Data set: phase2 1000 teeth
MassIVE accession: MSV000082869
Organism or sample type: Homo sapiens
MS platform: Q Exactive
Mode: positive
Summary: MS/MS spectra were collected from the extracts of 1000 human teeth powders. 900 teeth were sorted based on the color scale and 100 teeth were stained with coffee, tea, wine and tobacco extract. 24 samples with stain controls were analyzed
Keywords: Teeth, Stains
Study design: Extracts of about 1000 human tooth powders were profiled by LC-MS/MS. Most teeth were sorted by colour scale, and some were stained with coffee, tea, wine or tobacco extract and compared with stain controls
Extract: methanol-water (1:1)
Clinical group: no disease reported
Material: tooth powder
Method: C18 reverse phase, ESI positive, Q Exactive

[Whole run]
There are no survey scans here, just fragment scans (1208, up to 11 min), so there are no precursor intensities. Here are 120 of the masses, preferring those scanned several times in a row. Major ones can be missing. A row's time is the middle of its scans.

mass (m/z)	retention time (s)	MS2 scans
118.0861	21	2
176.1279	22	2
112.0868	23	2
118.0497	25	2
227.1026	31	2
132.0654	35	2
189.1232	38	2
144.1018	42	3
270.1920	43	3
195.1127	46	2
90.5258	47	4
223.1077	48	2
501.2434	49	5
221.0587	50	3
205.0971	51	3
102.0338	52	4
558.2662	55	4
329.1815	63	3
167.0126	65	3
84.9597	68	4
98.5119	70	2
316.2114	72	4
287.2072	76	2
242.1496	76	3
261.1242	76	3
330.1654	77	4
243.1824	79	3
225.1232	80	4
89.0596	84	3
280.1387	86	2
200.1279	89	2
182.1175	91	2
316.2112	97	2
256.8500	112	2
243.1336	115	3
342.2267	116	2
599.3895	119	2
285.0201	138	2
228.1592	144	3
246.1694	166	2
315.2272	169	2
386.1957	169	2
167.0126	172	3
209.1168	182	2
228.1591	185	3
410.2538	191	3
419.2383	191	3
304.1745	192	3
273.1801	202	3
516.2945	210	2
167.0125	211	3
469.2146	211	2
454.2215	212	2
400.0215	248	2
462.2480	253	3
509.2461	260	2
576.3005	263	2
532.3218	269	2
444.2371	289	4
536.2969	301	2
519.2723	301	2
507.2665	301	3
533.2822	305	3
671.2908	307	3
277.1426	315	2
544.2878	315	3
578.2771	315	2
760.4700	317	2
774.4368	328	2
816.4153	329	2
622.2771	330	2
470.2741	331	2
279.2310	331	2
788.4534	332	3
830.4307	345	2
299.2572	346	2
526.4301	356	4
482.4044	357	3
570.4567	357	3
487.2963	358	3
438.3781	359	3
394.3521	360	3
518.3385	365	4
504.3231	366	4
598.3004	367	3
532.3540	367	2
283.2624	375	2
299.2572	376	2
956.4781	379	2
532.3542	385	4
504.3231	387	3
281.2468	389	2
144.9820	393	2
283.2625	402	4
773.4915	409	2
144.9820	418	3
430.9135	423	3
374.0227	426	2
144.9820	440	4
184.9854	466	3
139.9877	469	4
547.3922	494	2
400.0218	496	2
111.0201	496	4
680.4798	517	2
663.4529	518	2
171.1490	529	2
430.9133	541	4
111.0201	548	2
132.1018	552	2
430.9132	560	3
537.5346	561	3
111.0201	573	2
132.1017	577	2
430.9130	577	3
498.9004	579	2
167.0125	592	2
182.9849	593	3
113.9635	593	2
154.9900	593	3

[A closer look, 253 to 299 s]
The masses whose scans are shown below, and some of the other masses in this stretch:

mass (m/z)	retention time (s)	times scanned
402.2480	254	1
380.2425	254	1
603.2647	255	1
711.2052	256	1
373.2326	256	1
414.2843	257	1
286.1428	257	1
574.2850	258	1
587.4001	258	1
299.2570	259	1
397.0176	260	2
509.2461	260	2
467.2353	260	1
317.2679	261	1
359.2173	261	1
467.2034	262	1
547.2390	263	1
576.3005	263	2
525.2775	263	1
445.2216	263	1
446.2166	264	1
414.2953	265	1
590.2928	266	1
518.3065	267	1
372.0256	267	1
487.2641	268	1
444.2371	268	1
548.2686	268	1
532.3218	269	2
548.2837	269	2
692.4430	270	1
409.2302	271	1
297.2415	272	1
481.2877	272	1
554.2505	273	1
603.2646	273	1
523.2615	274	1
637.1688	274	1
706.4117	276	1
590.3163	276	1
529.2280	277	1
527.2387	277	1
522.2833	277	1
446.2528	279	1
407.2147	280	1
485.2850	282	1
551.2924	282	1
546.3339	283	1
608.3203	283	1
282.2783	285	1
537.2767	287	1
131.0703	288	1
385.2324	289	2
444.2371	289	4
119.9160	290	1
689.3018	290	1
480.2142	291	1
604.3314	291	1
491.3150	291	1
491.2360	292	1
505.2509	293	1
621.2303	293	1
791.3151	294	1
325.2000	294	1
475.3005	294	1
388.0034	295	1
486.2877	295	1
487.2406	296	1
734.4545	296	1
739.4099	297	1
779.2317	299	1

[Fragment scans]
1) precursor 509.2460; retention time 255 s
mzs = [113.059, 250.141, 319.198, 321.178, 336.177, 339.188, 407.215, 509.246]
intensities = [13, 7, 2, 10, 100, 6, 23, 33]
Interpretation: C23H38N2NaO9+; most likely C23H38N2O9 as [M+Na]+. No structure assigned. This scan alone may not settle the call. Estimated probability 0.75.
Annotated peaks: 113.059 C6H9O2+; 250.141 C12H21NNaO3+; 321.178 C15H26N2NaO4+; 336.177 C16H27NNaO5+; 339.188 C15H28N2NaO5+; 407.215 C19H32N2NaO6+; 509.246 C23H38N2NaO9+ precursor

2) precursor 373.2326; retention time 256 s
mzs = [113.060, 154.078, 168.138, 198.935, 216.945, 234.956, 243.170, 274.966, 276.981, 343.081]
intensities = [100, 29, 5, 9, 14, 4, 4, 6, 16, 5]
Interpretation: C18H33N2O6+; most likely C18H32N2O6 as [M+H]+. No structure assigned. Estimated probability 0.96. Class: Carboxylic acids and derivatives.
Structure candidates for C18H32N2O6 [M+H]+, most likely first: C=C(C)C(=O)OCCOC(=O)NCCCCCCCCCNC(=O)OC (in silico) (11%); C=C(C)C(=O)OCCOC(=O)NCC(C)(C)CC(C)CCNC(=O)OC (3%); not listed (86%)
Annotated peaks: 113.060 C6H9O2+; 154.078 C12H10+•; 168.138 C10H18NO+

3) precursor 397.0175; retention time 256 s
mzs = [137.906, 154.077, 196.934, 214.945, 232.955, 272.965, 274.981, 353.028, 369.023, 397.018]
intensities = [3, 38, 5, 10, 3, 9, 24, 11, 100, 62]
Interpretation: Precursor loses CO to 369.023, CO2 to 353.028. Tentative formulas, best first: C19H14BrN2O3+, score 0.18.

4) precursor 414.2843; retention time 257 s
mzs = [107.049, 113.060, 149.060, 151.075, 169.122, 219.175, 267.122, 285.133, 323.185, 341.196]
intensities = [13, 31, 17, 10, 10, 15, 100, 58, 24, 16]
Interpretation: Composition C22H40NO6+; not identified further. Estimated probability 0.99.
Annotated peaks: 107.049 C7H7O+; 113.060 C6H9O2+; 149.060 C9H9O2+; 151.075 C9H11O2+; 169.122 C10H17O2+; 219.175 C15H23O+; 285.133 C14H21O6+; 341.196 C18H29O6+ loss of C4H11N

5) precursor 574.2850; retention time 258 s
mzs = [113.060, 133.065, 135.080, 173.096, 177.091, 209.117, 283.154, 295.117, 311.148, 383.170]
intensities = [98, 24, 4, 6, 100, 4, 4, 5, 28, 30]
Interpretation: C27H44NO12+; most likely C27H40O12 as [M+NH4]+. No structure assigned. Estimated probability 0.86.
Annotated peaks: 113.060 C6H9O2+; 133.065 C9H9O+; 135.080 C9H11O+; 173.096 C12H13O+; 177.091 C11H13O2+; 209.117 C12H17O3+; 283.154 C15H23O5+; 295.117 C15H19O6+; 311.148 C16H23O6+; 383.170 C19H27O8+

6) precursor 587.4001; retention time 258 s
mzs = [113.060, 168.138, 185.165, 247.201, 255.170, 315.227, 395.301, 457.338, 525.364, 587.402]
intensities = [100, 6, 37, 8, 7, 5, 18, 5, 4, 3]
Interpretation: C29H55N4O8+; most likely C29H54N4O8 as [M+H]+. No structure assigned. Estimated probability 0.89.
Annotated peaks: 113.060 C6H9O2+; 168.138 C10H18NO+; 185.165 C10H21N2O+; 247.201 C12H27N2O3+; 255.170 C13H23N2O3+; 315.227 C16H31N2O4+; 457.338 C23H45N4O5+; 587.402 C29H55N4O8+ precursor

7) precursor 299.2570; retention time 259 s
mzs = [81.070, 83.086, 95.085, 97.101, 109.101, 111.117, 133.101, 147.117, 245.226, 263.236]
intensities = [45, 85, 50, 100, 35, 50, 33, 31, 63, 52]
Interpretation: C18H35O3+; most likely C18H34O3 as [M+H]+. No structure assigned. Estimated probability 0.79.
Structure candidates for C18H34O3 [M+H]+, most likely first: FA 18:1+1O, CCCCCCCCC1OC1CCCCCCCC(=O)O (31%); 10-Oxooctadecanoic acid, CCCCCCCCC(=O)CCCCCCCCC(=O)O (5%); 12-Oxooctadecanoic acid, CCCCCCC(=O)CCCCCCCCCCC(=O)O (4%); not listed (60%)
Annotated peaks: 81.070 C6H9+; 83.086 C6H11+; 95.085 C7H11+; 97.101 C7H13+; 109.101 C8H13+; 111.117 C8H15+; 133.101 C10H13+; 147.117 C11H15+; 245.226 C18H29+ loss of 3 H2O; 263.236 C18H31O+ loss of 2 H2O

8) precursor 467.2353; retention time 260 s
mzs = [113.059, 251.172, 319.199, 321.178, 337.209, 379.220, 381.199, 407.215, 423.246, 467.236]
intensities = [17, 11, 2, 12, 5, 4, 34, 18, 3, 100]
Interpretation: C21H36N2NaO8+; most likely C21H36N2O8 as [M+Na]+. No structure assigned. Estimated probability 0.84. Class: Carboxylic acids and derivatives.
Annotated peaks: 113.059 C6H9O2+; 251.172 C12H24N2NaO2+; 319.199 C16H28N2NaO3+; 321.178 C15H26N2NaO4+; 337.209 C16H30N2NaO4+; 379.220 C18H32N2NaO5+ loss of C3H4O3; 381.199 C17H30N2NaO6+ loss of C4H6O2; 407.215 C19H32N2NaO6+ loss of C2H4O2; 423.246 C20H36N2NaO6+ loss of CO2; 467.236 C21H36N2NaO8+ precursor

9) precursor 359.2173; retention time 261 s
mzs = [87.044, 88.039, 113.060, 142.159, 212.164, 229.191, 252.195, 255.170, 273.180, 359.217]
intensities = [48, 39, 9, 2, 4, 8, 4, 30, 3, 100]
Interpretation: C17H31N2O6+; most likely C17H30N2O6 as [M+H]+. No structure assigned. Estimated probability 0.90.
Annotated peaks: 87.044 C4H7O2+; 88.039 C3H6NO2+; 113.060 C6H9O2+; 142.159 C9H20N+; 212.164 C12H22NO2+; 229.191 C12H25N2O2+; 252.195 C15H26NO2+; 255.170 C13H23N2O3+; 273.180 C13H25N2O4+ loss of C4H6O2; 359.217 C17H31N2O6+ precursor

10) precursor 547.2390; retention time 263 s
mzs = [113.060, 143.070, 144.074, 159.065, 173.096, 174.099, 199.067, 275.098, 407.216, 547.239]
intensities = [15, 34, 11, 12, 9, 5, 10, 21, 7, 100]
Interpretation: Best formula C32H32F2N2O4 as [M+H]+; not identified further.
Annotated peaks: 113.060 C6H9O2+; 143.070 C7H11O3+; 159.065 C7H11O4+; 173.096 C12H13O+; 547.239 C32H33F2N2O4+ precursor

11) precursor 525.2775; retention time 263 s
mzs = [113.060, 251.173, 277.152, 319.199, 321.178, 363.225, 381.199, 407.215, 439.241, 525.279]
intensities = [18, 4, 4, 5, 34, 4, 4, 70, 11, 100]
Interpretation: C24H42N2NaO9+; most likely C24H42N2O9 as [M+Na]+. No structure assigned. Estimated probability 0.99. Class: Carboxylic acids and derivatives.
Annotated peaks: 113.060 C6H9O2+; 251.173 C12H24N2NaO2+; 277.152 C13H22N2NaO3+; 319.199 C16H28N2NaO3+; 321.178 C15H26N2NaO4+; 363.225 C18H32N2NaO4+; 381.199 C17H30N2NaO6+; 407.215 C19H32N2NaO6+; 439.241 C20H36N2NaO7+ loss of C4H6O2; 525.279 C24H42N2NaO9+ precursor

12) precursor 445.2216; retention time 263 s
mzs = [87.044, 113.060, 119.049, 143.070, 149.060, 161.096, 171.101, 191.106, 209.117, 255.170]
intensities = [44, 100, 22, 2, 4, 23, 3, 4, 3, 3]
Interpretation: C25H33O7+; most likely C25H32O7 as [M+H]+. No structure assigned. Estimated probability 0.80.
Structure candidates for C25H32O7 [M+H]+, most likely first: C=C(C)C(=O)OCC(O)COc1ccc(C(C)(C)c2ccc(OCC(O)CO)cc2)cc1 (in silico) (10%); not listed (90%)
Annotated peaks: 87.044 C4H7O2+; 113.060 C6H9O2+; 119.049 C8H7O+; 161.096 C11H13O+; 191.106 C12H15O2+

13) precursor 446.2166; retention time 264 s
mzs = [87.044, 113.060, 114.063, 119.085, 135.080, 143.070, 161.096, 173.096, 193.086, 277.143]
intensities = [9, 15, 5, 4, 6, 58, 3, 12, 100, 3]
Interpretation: C24H32NO7+; most likely C24H28O7 as [M+NH4]+. No structure assigned. Estimated probability 0.95. Class: Benzene and substituted derivatives.
Structure candidates for C24H28O7 [M+NH4]+, most likely first: C=C(C)C(=O)OCC(O)COc1ccc(C(C)(C)c2ccc(OCC(=O)O)cc2)cc1 (in silico) (14%); not listed (86%)
Annotated peaks: 87.044 C4H7O2+; 113.060 C6H9O2+; 135.080 C9H11O+; 143.070 C7H11O3+; 173.096 C12H13O+; 193.086 C11H13O3+

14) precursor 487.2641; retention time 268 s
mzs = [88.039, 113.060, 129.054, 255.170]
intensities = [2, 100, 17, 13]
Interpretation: Composition C23H39N2O9+; not identified further. Estimated probability 0.99. Class: Carboxylic acids and derivatives.
Annotated peaks: 113.060 C6H9O2+; 129.054 C6H9O3+; 255.170 C13H23N2O3+

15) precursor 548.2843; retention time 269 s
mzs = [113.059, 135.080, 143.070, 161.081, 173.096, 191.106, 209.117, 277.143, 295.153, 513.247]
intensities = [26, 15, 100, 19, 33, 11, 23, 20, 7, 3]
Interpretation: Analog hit: {(Propane-2,2-diyl)bis[(4,1-phenylene)oxy]-2-hydroxypropane-3,1-diyl} bis(2-methylprop-2-enoate) | C=C(C)C(=O)OCC(O)COc1ccc(C(C)(C)c2ccc(OCC(O)COC(=O)C(=C)C)cc2)cc1 | [M+NH4]+ | delta +18.0106 | +H2O. That gives C29H42NO9+. The link is tentative.
Annotated peaks: 135.080 C9H11O+; 143.070 C7H11O3+; 161.081 C7H13O4+; 173.096 C12H13O+; 191.106 C12H15O2+; 209.117 C12H17O3+; 277.143 C16H21O4+; 295.153 C16H23O5+; 513.247 C29H37O8+ loss of H2O + NH3

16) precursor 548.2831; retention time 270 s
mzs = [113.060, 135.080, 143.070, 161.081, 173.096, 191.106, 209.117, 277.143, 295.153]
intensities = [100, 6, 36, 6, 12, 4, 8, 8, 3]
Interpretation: C29H42NO9+; most likely C29H38O9 as [M+NH4]+. No structure assigned. Estimated probability 0.97. Class: Benzene and substituted derivatives.
Structure candidates for C29H38O9 [M+NH4]+, most likely first: C=C(C)C(=O)OCC(O)COc1ccc(C(C)(C)c2ccc(OCC(O)COC(=O)C(C)CO)cc2)cc1 (in silico) (19%); not listed (81%)
Annotated peaks: 113.060 C6H9O2+; 135.080 C9H11O+; 143.070 C7H11O3+; 161.081 C7H13O4+; 173.096 C12H13O+; 191.106 C12H15O2+; 209.117 C12H17O3+; 277.143 C16H21O4+

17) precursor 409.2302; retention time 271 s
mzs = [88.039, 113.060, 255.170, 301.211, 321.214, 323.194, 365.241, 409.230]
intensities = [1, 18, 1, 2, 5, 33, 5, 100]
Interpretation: C19H34N2NaO6+; most likely C19H34N2O6 as [M+Na]+. No structure assigned. Estimated probability 0.95.
Annotated peaks: 113.060 C6H9O2+; 255.170 C13H23N2O3+; 321.214 C16H30N2NaO3+ loss of C3H4O3; 323.194 C15H28N2NaO4+ loss of C4H6O2; 365.241 C18H34N2NaO4+ loss of CO2; 409.230 C19H34N2NaO6+ precursor

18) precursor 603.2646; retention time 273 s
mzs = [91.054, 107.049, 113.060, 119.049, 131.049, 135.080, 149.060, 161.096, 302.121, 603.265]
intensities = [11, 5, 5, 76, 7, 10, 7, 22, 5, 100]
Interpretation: Tentative composition C28H43O14+. Another ion of the same compound would help confirm this. Estimated probability 0.53.
Annotated peaks: 91.054 C7H7+; 107.049 C7H7O+; 113.060 C6H9O2+; 119.049 C8H7O+; 131.049 C9H7O+; 135.080 C9H11O+; 149.060 C9H9O2+; 161.096 C11H13O+; 603.265 C28H43O14+ precursor

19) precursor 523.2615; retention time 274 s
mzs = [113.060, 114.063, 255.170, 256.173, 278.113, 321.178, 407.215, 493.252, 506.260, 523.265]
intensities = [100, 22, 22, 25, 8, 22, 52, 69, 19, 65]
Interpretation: Precursor loses CH2O to 493.252. Small ions: 113.060 C6H9O2+.

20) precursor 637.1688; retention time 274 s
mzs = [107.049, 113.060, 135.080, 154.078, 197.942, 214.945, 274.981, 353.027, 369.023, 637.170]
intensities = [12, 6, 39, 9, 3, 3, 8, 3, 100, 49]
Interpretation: Small ions: 135.080 C9H11O+, 113.060 C6H9O2+, 107.049 C7H7O+.

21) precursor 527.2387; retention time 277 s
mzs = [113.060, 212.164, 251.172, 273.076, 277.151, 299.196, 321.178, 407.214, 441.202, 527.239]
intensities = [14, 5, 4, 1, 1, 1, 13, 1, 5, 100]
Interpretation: Tentative formulas, best first: C28H35N2O8+, score 0.30.

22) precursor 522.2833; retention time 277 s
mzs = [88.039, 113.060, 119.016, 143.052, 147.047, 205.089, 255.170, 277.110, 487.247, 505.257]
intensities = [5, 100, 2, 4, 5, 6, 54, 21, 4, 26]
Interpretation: Precursor loses NH3 to 505.257. Tentative formulas, best first: C23H44N3O8S+, score 0.56. Under C23H44N3O8S+: fragment formulas: 505.257 C23H41N2O8S+, 277.110 C12H21O5S+, 255.170 C13H23N2O3+, 205.089 C9H17O3S+, 147.047 C6H11O2S+, 143.052 C7H11OS+, 113.060 C6H9O2+, 88.039 C3H6NO2+.

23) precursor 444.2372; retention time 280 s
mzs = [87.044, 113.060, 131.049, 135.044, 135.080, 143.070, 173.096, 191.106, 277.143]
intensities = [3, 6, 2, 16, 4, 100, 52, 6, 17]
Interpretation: Composition C25H34NO6+; not identified further. Estimated probability 1.00.
Annotated peaks: 113.060 C6H9O2+; 135.044 C8H7O2+; 135.080 C9H11O+; 143.070 C7H11O3+; 173.096 C12H13O+; 191.106 C12H15O2+; 277.143 C16H21O4+

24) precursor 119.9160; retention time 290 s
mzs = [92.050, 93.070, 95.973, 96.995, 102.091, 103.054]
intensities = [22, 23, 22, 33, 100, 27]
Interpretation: No annotation.

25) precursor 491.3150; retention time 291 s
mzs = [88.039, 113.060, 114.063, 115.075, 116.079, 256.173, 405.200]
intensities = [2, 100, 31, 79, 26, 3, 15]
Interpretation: Small ions: 115.075 C6H11O2+, 113.060 C6H9O2+.

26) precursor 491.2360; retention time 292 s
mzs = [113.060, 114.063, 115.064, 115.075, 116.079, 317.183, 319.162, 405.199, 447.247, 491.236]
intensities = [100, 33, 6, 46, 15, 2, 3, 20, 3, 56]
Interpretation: Tentative composition C23H36N2NaO8+. Estimated probability 0.66.
Annotated peaks: 113.060 C6H9O2+; 115.075 C6H11O2+; 405.199 C19H30N2NaO6+ loss of C4H6O2; 491.236 C23H36N2NaO8+ precursor

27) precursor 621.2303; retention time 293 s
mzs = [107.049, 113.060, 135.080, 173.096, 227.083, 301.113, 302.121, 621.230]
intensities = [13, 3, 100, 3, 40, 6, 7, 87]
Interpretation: Small ions: 107.049 C7H7O+. Tentative formulas, best first: C27H42O14P+, score 0.26; C32H38NaO11+, score 0.14.

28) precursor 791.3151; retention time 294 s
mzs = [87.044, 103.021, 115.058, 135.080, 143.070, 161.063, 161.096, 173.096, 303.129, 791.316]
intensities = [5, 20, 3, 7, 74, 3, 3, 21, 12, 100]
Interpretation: Small ions: 143.070 C7H11O3+, 135.080 C9H11O+, 87.044 C4H7O2+.

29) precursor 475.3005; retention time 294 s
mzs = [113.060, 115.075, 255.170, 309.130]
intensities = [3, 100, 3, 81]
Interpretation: Small ions: 115.075 C6H11O2+. Tentative formulas, best first: C23H43N2O8+, score 0.50.

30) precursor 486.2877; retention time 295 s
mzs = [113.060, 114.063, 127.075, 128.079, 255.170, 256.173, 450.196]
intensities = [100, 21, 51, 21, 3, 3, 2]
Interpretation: Small ions: 127.075 C7H11O2+, 113.060 C6H9O2+.

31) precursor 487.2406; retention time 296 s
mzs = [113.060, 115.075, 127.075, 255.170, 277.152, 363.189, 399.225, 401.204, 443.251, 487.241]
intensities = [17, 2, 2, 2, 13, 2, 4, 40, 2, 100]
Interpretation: Tentative composition C24H36N2NaO7+. Estimated probability 0.69.
Annotated peaks: 113.060 C6H9O2+; 115.075 C6H11O2+; 127.075 C7H11O2+; 255.170 C13H23N2O3+; 277.152 C13H22N2NaO3+; 363.189 C17H28N2NaO5+; 399.225 C21H32N2NaO4+ loss of C3H4O3; 401.204 C20H30N2NaO5+ loss of C4H6O2; 443.251 C23H36N2NaO5+ loss of CO2; 487.241 C24H36N2NaO7+ precursor

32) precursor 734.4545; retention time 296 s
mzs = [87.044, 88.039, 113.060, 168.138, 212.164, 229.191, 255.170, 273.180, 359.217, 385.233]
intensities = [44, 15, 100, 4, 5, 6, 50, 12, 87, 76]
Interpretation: Small ions: 113.060 C6H9O2+, 88.039 C3H6NO2+, 87.044 C4H7O2+.

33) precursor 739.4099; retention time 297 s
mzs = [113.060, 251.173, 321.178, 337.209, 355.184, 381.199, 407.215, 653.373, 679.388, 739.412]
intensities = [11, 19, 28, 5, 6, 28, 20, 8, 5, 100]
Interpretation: Precursor loses C2H4O2 to 679.388. Small ions: 113.060 C6H9O2+.

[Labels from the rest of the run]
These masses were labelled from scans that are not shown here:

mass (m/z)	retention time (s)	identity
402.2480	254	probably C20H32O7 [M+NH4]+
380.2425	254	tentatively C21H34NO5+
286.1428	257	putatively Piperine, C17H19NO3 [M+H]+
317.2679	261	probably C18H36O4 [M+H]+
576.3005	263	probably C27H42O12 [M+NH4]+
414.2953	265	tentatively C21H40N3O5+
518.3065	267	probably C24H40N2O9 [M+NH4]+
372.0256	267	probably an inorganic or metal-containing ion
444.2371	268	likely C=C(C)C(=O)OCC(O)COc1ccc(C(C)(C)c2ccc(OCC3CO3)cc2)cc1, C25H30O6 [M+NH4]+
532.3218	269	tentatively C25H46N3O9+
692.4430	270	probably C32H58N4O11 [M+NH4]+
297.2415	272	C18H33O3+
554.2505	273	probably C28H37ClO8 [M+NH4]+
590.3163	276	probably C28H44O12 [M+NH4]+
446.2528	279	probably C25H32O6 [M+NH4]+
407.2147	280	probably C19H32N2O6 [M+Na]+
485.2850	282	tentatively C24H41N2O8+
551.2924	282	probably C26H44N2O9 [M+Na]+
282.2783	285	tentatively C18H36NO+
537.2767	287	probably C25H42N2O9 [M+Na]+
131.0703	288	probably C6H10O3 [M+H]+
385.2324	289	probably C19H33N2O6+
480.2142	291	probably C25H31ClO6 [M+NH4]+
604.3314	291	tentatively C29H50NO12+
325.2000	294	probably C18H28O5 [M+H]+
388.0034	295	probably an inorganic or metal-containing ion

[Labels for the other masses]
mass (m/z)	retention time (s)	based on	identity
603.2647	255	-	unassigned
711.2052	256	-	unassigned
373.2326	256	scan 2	probably C18H32N2O6 [M+H]+
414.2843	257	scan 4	C22H40NO6+
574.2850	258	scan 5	probably C27H40O12 [M+NH4]+
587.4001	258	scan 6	probably C29H54N4O8 [M+H]+
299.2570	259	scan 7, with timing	probably [M+H-H2O]+ of the molecule that gives 317.2679 (C18H36O4)
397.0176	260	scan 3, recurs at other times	unassigned (perhaps background, or a peak's tail)
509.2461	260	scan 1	probably C23H38N2O9 [M+Na]+
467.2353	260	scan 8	probably C21H36N2O8 [M+Na]+
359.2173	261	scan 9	probably C17H30N2O6 [M+H]+
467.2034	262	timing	probably [M+Na]+ of the molecule that gives 445.2216 (C25H32O7)
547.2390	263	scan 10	probably C32H32F2N2O4 [M+H]+
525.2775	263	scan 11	probably C24H42N2O9 [M+Na]+
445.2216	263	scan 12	probably C25H32O7 [M+H]+
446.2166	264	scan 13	probably C24H28O7 [M+NH4]+
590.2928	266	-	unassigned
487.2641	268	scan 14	C23H39N2O9+
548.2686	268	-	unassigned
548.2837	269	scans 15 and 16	probably C29H38O9 [M+NH4]+
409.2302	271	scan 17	probably C19H34N2O6 [M+Na]+
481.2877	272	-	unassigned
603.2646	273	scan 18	tentatively C28H43O14+
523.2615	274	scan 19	unassigned
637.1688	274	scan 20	unassigned
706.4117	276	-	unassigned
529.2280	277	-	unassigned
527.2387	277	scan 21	unassigned
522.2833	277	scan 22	unassigned
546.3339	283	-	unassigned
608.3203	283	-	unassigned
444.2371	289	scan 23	C25H34NO6+
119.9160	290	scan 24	unassigned
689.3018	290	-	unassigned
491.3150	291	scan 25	unassigned
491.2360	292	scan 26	tentatively C23H36N2NaO8+
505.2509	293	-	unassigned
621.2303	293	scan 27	unassigned
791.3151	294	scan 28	unassigned
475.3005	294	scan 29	unassigned
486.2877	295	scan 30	unassigned
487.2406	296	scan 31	tentatively C24H36N2NaO7+
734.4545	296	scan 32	unassigned
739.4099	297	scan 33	unassigned
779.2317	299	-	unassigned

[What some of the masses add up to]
- At 261 s, 2 masses probably come from one molecule, C18H36O4: 317.2679 [M+H]+ and 299.2570 [M+H-H2O]+.
- At 263 s, 2 masses probably come from one molecule, C25H32O7: 445.2216 [M+H]+ and 467.2034 [M+Na]+.